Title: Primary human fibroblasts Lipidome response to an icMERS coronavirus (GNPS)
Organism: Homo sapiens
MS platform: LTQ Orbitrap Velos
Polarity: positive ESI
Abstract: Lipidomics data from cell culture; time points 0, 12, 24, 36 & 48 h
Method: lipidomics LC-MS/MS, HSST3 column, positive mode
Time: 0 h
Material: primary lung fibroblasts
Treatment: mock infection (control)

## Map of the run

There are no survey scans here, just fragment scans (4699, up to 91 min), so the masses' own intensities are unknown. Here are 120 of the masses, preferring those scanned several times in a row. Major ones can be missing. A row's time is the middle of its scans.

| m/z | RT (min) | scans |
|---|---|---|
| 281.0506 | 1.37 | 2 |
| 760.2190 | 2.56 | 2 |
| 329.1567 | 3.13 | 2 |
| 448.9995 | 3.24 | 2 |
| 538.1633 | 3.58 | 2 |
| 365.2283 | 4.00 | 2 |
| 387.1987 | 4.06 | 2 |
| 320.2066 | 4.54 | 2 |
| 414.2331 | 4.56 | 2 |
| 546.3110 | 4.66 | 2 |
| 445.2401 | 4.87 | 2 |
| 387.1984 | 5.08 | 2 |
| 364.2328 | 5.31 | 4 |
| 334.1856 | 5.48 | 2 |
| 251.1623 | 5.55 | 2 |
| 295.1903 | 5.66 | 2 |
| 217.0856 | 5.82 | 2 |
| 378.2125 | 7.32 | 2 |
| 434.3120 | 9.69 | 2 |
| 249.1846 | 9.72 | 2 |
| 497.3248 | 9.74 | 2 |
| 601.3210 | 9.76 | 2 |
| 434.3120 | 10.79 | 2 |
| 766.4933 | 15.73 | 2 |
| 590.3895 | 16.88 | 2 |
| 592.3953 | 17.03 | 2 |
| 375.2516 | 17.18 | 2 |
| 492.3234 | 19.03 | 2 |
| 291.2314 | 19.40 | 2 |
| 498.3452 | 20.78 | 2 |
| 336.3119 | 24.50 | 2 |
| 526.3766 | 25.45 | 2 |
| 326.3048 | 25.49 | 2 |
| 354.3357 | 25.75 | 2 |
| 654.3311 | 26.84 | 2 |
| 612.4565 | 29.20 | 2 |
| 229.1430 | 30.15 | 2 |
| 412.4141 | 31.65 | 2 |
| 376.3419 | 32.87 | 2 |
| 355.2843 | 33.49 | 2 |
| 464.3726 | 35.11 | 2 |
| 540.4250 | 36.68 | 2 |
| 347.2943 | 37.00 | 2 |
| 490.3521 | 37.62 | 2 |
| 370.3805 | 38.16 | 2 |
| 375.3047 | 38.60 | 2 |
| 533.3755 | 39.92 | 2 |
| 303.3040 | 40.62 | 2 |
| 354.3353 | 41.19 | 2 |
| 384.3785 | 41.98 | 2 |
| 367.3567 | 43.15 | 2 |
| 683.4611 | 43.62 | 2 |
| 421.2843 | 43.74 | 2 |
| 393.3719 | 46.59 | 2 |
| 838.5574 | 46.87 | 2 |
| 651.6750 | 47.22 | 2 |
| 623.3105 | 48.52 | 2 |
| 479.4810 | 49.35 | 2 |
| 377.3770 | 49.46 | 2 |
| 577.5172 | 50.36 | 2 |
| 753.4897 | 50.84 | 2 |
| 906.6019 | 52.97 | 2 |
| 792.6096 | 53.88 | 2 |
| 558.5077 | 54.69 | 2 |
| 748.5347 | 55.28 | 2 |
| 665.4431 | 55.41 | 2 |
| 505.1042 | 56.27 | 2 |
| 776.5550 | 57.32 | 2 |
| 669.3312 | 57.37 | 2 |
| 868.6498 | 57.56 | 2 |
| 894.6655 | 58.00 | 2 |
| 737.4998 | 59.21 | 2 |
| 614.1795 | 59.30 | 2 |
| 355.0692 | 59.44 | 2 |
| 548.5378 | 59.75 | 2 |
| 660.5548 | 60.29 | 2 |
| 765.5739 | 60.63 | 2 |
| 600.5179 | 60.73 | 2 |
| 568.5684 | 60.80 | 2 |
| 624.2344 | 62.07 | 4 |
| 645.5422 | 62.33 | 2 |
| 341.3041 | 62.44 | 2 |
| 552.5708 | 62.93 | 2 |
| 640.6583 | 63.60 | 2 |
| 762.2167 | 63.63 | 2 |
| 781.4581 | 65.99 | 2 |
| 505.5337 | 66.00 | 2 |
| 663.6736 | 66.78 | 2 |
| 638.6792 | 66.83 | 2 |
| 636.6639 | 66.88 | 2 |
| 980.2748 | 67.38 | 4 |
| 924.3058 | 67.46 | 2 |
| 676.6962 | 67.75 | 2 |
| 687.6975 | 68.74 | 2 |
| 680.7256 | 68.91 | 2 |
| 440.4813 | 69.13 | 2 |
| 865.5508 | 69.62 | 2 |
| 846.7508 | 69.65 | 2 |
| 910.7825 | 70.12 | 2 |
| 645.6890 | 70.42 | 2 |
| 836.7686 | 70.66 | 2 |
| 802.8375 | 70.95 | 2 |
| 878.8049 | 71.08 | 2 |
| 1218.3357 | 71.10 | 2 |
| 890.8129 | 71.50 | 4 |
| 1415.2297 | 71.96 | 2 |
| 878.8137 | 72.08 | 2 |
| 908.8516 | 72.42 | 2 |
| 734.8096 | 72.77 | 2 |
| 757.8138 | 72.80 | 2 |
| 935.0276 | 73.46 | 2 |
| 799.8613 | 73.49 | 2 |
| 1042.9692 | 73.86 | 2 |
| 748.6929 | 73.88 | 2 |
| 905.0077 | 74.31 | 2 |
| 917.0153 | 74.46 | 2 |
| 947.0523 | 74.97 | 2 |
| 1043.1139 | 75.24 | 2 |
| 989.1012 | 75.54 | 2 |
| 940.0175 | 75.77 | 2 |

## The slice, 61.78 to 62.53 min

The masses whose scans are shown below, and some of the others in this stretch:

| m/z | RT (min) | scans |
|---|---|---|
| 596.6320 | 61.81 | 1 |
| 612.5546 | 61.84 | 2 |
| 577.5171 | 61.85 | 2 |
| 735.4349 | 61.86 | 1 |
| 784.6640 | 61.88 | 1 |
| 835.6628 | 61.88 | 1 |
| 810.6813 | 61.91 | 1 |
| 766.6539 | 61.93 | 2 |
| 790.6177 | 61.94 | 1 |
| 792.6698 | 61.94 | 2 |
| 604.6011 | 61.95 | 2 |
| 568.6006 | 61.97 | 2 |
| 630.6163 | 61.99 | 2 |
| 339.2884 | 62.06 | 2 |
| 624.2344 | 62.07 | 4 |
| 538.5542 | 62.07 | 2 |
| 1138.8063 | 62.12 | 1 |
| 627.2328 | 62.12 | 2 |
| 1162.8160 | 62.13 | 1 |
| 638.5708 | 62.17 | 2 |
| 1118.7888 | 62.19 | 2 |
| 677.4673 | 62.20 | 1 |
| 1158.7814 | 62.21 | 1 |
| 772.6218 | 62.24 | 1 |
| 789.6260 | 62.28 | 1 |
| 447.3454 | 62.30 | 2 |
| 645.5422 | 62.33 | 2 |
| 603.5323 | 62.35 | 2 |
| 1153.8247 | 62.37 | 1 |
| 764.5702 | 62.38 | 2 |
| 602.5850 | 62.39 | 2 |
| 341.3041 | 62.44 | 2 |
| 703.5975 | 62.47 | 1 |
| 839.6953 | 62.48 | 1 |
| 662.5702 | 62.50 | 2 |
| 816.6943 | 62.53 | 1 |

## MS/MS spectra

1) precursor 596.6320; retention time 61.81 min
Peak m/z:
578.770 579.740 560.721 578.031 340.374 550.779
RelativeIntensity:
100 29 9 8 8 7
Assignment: Reads as inorganic or metal-containing ion.

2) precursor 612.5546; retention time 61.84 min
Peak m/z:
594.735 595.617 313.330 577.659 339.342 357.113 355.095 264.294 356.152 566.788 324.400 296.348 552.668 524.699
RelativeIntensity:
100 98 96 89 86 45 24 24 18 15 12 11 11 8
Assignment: Best ion formula, uncertain: C37H74NO5+. Some main peaks are unassigned, so the spectrum may be mixed.

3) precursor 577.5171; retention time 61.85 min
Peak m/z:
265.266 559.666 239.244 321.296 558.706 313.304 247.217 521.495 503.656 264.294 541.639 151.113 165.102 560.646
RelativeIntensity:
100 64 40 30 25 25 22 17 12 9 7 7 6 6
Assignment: Composition C37H69O4+; not identified further. This scan alone may not settle the call.

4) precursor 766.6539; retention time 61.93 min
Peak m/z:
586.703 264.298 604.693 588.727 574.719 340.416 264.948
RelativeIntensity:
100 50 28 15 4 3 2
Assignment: Composition C46H88NO7+; not identified further. This scan alone may not settle the call. Some main peaks are unassigned, so the spectrum may be mixed.

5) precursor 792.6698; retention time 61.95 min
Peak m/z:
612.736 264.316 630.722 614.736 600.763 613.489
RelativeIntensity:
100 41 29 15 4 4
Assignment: Composition C48H90NO7+; not identified further. This scan alone may not settle the call. Some main peaks are unassigned, so the spectrum may be mixed.

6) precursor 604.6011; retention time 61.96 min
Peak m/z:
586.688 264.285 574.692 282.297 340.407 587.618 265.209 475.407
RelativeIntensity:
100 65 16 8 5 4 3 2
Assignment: Composition C40H78NO2+; not identified further. This scan alone may not settle the call. Some main peaks are unassigned, so the spectrum may be mixed.

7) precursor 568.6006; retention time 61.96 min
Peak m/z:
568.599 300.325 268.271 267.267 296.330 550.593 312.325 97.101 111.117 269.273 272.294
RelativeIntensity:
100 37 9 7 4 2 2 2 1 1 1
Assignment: Best ion formula, uncertain: C37H78NO2+. This scan alone may not settle the call.
Assigned peaks: 568.599 precursor | 550.593 C37H76NO+ loss of H2O | 312.325 C20H42NO+ | 300.325 C19H42NO+ | 296.330 C20H42N+ | 267.267 C18H35O+ | 97.101 C7H13+

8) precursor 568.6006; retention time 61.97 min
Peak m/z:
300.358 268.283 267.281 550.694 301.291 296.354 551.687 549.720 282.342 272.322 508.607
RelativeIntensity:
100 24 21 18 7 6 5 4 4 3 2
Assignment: Best ion formula, uncertain: C37H78NO2+. This scan alone may not settle the call.

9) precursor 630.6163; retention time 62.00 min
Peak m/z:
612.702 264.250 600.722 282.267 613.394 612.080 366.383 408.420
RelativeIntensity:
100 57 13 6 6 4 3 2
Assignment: Composition C42H80NO2+; not identified further. This scan alone may not settle the call. Some main peaks are unassigned, so the spectrum may be mixed.

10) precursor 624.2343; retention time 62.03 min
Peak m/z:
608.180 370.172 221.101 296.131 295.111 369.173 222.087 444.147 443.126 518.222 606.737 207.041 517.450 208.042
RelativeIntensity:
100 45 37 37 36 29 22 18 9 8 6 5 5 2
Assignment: Reads as siloxane background ion. This scan alone may not settle the call.

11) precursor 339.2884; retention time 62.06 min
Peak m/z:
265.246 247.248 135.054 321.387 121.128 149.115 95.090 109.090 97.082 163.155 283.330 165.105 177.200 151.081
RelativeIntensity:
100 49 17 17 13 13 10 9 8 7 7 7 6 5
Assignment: Best ion formula, uncertain: C21H39O3+. Some main peaks are unassigned, so the spectrum may be mixed.

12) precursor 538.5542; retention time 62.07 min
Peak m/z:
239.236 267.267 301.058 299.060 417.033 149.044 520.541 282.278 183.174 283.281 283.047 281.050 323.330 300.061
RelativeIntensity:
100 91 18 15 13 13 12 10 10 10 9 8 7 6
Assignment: Likely formula C35H71NO2 ([M+H]+, ion C35H72NO2+).
Assigned peaks: 520.541 C35H70NO+ loss of H2O | 323.330 C22H43O+ | 282.278 C18H36NO+ | 267.267 C18H35O+ | 239.236 C16H31O+ | 183.174 C12H23O+

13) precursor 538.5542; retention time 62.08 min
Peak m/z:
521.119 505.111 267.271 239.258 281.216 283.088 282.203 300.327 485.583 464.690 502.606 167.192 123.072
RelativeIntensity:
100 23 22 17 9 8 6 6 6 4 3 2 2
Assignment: Best ion formula, uncertain: C35H72NO2+. This scan alone may not settle the call. Some main peaks are unassigned, so the spectrum may be mixed.

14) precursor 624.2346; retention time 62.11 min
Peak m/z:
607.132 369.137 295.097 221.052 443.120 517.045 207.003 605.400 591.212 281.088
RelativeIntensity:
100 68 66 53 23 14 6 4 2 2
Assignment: Reads as siloxane background ion. This scan alone may not settle the call.

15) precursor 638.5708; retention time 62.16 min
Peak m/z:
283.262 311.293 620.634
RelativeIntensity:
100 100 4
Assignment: Best ion formula, uncertain: C39H76NO5+.
Assigned peaks: 311.293 C20H39O2+ | 283.262 C18H35O2+

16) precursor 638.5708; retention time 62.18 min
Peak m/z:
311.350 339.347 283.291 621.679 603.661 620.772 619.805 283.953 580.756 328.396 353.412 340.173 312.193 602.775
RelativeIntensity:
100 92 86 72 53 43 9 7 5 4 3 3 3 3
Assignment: Best ion formula, uncertain: C39H76NO5+. This scan alone may not settle the call. Some main peaks are unassigned, so the spectrum may be mixed.

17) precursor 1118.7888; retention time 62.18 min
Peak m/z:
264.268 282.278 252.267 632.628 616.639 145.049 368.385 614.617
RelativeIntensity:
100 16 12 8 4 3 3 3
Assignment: Tentatively CCCCCCCCCCCCCC=CC(O)C(COC1OC(CO)C(OC2OC(CO)C(OC3OC(CO)C(O)C(O)C3O)C(O)C2O)C(O)C1O)NC(=O)CCCCCCCCCCCCCCCCCCCCCCC or a related isomer (C60H113NO18, [M+H-H2O]+).
Ranked candidates for C60H113NO18 [M+H-H2O]+: 13% CCCCCCCCCCCCCC=CC(O)C(COC1OC(CO)C(OC2OC(CO)C(OC3OC(CO)C(O)C(O)C3O)C(O)C2O)C(O)C1O)NC(=O)CCCCCCCCCCCCCCCCCCCCCCC | 7% CCCCCCCCCCCCCC=CC(O)C(COC1OC(CO)C(O)C(OC2OC(CO)C(O)C(O)C2O)C1OC1OC(CO)C(O)C(O)C1O)NC(=O)CCCCCCCCCCCCCCCCCCCCCCC | 6% CCCCCCCCCCCCCC=CC(O)C(COC1OC(COC2OC(CO)C(OC3OC(CO)C(O)C(O)C3O)C(O)C2O)C(O)C(O)C1O)NC(=O)CCCCCCCCCCCCCCCCCCCCCCC | 6% iGb3Cer d18:1/24:0, CCCCCCCCCCCCCC=CC(O)C(COC1OC(CO)C(OC2OC(CO)C(O)C(OC3OC(CO)C(O)C(O)C3O)C2O)C(O)C1O)NC(=O)CCCCCCCCCCCCCCCCCCCCCCC | 68% not listed
Assigned peaks: 632.628 C42H82NO2+ | 616.639 C42H82NO+ | 282.278 C18H36NO+ | 264.268 C18H34N+ | 252.267 C17H34N+

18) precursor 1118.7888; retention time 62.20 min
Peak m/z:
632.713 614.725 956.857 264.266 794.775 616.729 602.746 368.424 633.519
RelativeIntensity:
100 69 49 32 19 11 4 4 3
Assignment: Composition C60H112NO17+; not identified further. This scan alone may not settle the call.

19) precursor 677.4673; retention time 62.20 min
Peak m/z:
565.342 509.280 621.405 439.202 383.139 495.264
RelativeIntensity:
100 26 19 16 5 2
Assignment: Best ion formula, uncertain: C43H66O4P+.
Assigned peaks: 621.405 C39H58O4P+ loss of C4H8 | 565.342 C35H50O4P+ | 509.280 C31H42O4P+ | 439.202 C26H32O4P+ | 383.139 C22H24O4P+

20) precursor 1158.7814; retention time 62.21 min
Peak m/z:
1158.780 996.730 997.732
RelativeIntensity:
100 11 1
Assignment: Tentatively CCCCCCCCCCCCCC=CC(O)C(COC1OC(CO)C(O)C(OC2OC(CO)C(O)C(O)C2O)C1OC1OC(CO)C(O)C(O)C1O)NC(=O)CCCCCCCCCCCCCCCCCCCCCCC or a related isomer (C60H113NO18, [M+Na]+). Class: Sphingolipids.
Ranked candidates for C60H113NO18 [M+Na]+: 17% CCCCCCCCCCCCCC=CC(O)C(COC1OC(CO)C(O)C(OC2OC(CO)C(O)C(O)C2O)C1OC1OC(CO)C(O)C(O)C1O)NC(=O)CCCCCCCCCCCCCCCCCCCCCCC | 9% CCCCCCCCCCCCCC=CC(O)C(COC1OC(COC2OC(CO)C(OC3OC(CO)C(O)C(O)C3O)C(O)C2O)C(O)C(O)C1O)NC(=O)CCCCCCCCCCCCCCCCCCCCCCC | 7% CCCCCCCCCCCCCC=CC(O)C(COC1OC(CO)C(OC2OC(CO)C(OC3OC(CO)C(O)C(O)C3O)C(O)C2O)C(O)C1O)NC(=O)CCCCCCCCCCCCCCCCCCCCCCC | 5% iGb3Cer d18:1/24:0, CCCCCCCCCCCCCC=CC(O)C(COC1OC(CO)C(OC2OC(CO)C(O)C(OC3OC(CO)C(O)C(O)C3O)C2O)C(O)C1O)NC(=O)CCCCCCCCCCCCCCCCCCCCCCC | 62% not listed
Assigned peaks: 1158.780 precursor | 996.730 C54H103NNaO13+

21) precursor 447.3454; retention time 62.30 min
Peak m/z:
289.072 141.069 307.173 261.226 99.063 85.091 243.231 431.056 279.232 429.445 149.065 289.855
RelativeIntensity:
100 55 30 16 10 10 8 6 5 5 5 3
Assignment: Composition C28H47O4+; not identified further. This scan alone may not settle the call. Some main peaks are unassigned, so the spectrum may be mixed.

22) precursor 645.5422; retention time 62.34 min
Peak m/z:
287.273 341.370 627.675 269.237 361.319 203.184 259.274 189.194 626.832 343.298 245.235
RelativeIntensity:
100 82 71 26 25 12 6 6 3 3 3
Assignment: Composition C41H73O5+; not identified further. This scan alone may not settle the call. Some main peaks are unassigned, so the spectrum may be mixed.

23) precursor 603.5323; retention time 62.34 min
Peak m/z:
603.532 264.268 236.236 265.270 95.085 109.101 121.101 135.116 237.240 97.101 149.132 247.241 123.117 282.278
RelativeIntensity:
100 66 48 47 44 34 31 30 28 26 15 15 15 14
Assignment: Composition C39H71O4+; not identified further. This scan alone may not settle the call.
Assigned peaks: 603.532 precursor | 247.241 C18H31+ | 149.132 C11H17+ | 135.116 C10H15+ | 123.117 C9H15+ | 121.101 C9H13+ | 109.101 C8H13+ | 97.101 C7H13+ | 95.085 C7H11+

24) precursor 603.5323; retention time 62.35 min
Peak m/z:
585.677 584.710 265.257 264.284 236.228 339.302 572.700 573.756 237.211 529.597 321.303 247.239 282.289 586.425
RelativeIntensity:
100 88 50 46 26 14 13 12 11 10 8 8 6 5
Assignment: Composition C39H71O4+; not identified further. This scan alone may not settle the call. Some main peaks are unassigned, so the spectrum may be mixed.

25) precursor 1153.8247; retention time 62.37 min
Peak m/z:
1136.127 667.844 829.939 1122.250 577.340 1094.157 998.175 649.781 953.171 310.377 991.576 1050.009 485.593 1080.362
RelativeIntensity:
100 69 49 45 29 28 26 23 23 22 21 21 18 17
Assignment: Best ion formula, uncertain: C60H117N2O18+. Another ion of the same compound would help confirm this.

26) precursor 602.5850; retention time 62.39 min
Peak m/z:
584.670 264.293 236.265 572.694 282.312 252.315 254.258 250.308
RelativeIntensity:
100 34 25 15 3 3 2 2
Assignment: Composition C40H76NO2+; not identified further. This scan alone may not settle the call. Some main peaks are unassigned, so the spectrum may be mixed.

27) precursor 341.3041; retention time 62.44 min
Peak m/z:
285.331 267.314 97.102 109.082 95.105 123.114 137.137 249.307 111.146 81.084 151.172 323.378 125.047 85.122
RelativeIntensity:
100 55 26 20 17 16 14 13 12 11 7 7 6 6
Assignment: Best ion formula, uncertain: C21H41O3+.

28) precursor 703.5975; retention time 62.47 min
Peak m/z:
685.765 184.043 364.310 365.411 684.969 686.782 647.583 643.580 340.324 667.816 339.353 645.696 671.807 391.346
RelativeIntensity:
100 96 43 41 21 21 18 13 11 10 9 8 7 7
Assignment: Composition C43H79N2O5+; not identified further. Another ion of the same compound would help confirm this.

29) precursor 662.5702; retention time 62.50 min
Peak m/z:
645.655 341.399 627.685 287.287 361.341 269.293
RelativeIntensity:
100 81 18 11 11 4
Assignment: Composition C41H76NO5+; not identified further. This scan alone may not settle the call. Some main peaks are unassigned, so the spectrum may be mixed.

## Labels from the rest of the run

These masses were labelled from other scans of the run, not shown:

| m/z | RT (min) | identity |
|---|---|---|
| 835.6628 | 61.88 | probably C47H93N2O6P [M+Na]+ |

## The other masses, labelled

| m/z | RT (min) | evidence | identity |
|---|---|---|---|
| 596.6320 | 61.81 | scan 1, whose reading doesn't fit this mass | not assigned |
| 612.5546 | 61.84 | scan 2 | tentatively C37H74NO5+ (the spectrum may be mixed) |
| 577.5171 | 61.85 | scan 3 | probably C37H69O4+ |
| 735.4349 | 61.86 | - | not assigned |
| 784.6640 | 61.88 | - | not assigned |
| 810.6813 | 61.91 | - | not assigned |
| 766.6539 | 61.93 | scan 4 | probably C46H88NO7+ (the spectrum may be mixed) |
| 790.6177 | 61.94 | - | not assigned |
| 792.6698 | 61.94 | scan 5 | probably C48H90NO7+ (the spectrum may be mixed) |
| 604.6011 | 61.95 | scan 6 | probably C40H78NO2+ (the spectrum may be mixed) |
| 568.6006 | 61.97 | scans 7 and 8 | tentatively C37H78NO2+ |
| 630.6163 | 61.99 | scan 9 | probably C42H80NO2+ (the spectrum may be mixed) |
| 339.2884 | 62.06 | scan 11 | tentatively C21H39O3+ (the spectrum may be mixed) |
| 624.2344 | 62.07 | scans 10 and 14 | probably a siloxane background ion |
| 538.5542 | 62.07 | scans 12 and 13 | probably C35H71NO2 [M+H]+ |
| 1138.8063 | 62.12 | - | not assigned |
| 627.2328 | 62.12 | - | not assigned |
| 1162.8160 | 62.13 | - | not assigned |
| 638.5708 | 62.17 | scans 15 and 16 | tentatively C39H76NO5+ |
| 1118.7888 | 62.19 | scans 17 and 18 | tentatively CCCCCCCCCCCCCC=CC(O)C(COC1OC(CO)C(OC2OC(CO)C(OC3OC(CO)C(O)C(O)C3O)C(O)C2O)C(O)C1O)NC(=O)CCCCCCCCCCCCCCCCCCCCCCC or an isomer, C60H113NO18 [M+H-H2O]+ |
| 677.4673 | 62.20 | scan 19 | tentatively C43H66O4P+ |
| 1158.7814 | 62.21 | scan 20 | tentatively CCCCCCCCCCCCCC=CC(O)C(COC1OC(CO)C(O)C(OC2OC(CO)C(O)C(O)C2O)C1OC1OC(CO)C(O)C(O)C1O)NC(=O)CCCCCCCCCCCCCCCCCCCCCCC or an isomer, C60H113NO18 [M+Na]+ |
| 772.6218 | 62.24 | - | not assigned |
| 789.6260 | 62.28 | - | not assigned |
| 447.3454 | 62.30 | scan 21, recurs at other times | probably C28H47O4+ (the spectrum may be mixed) (perhaps background, or a peak's tail) |
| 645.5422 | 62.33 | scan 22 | probably C41H73O5+ (the spectrum may be mixed) |
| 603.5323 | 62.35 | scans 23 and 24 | probably C39H71O4+ |
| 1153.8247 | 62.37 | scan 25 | tentatively C60H117N2O18+ |
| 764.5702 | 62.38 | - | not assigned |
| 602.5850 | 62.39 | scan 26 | probably C40H76NO2+ (the spectrum may be mixed) |
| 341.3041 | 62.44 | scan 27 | tentatively C21H41O3+ |
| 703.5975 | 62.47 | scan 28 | probably C43H79N2O5+ |
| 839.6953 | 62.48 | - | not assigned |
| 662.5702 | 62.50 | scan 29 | probably C41H76NO5+ (the spectrum may be mixed) |
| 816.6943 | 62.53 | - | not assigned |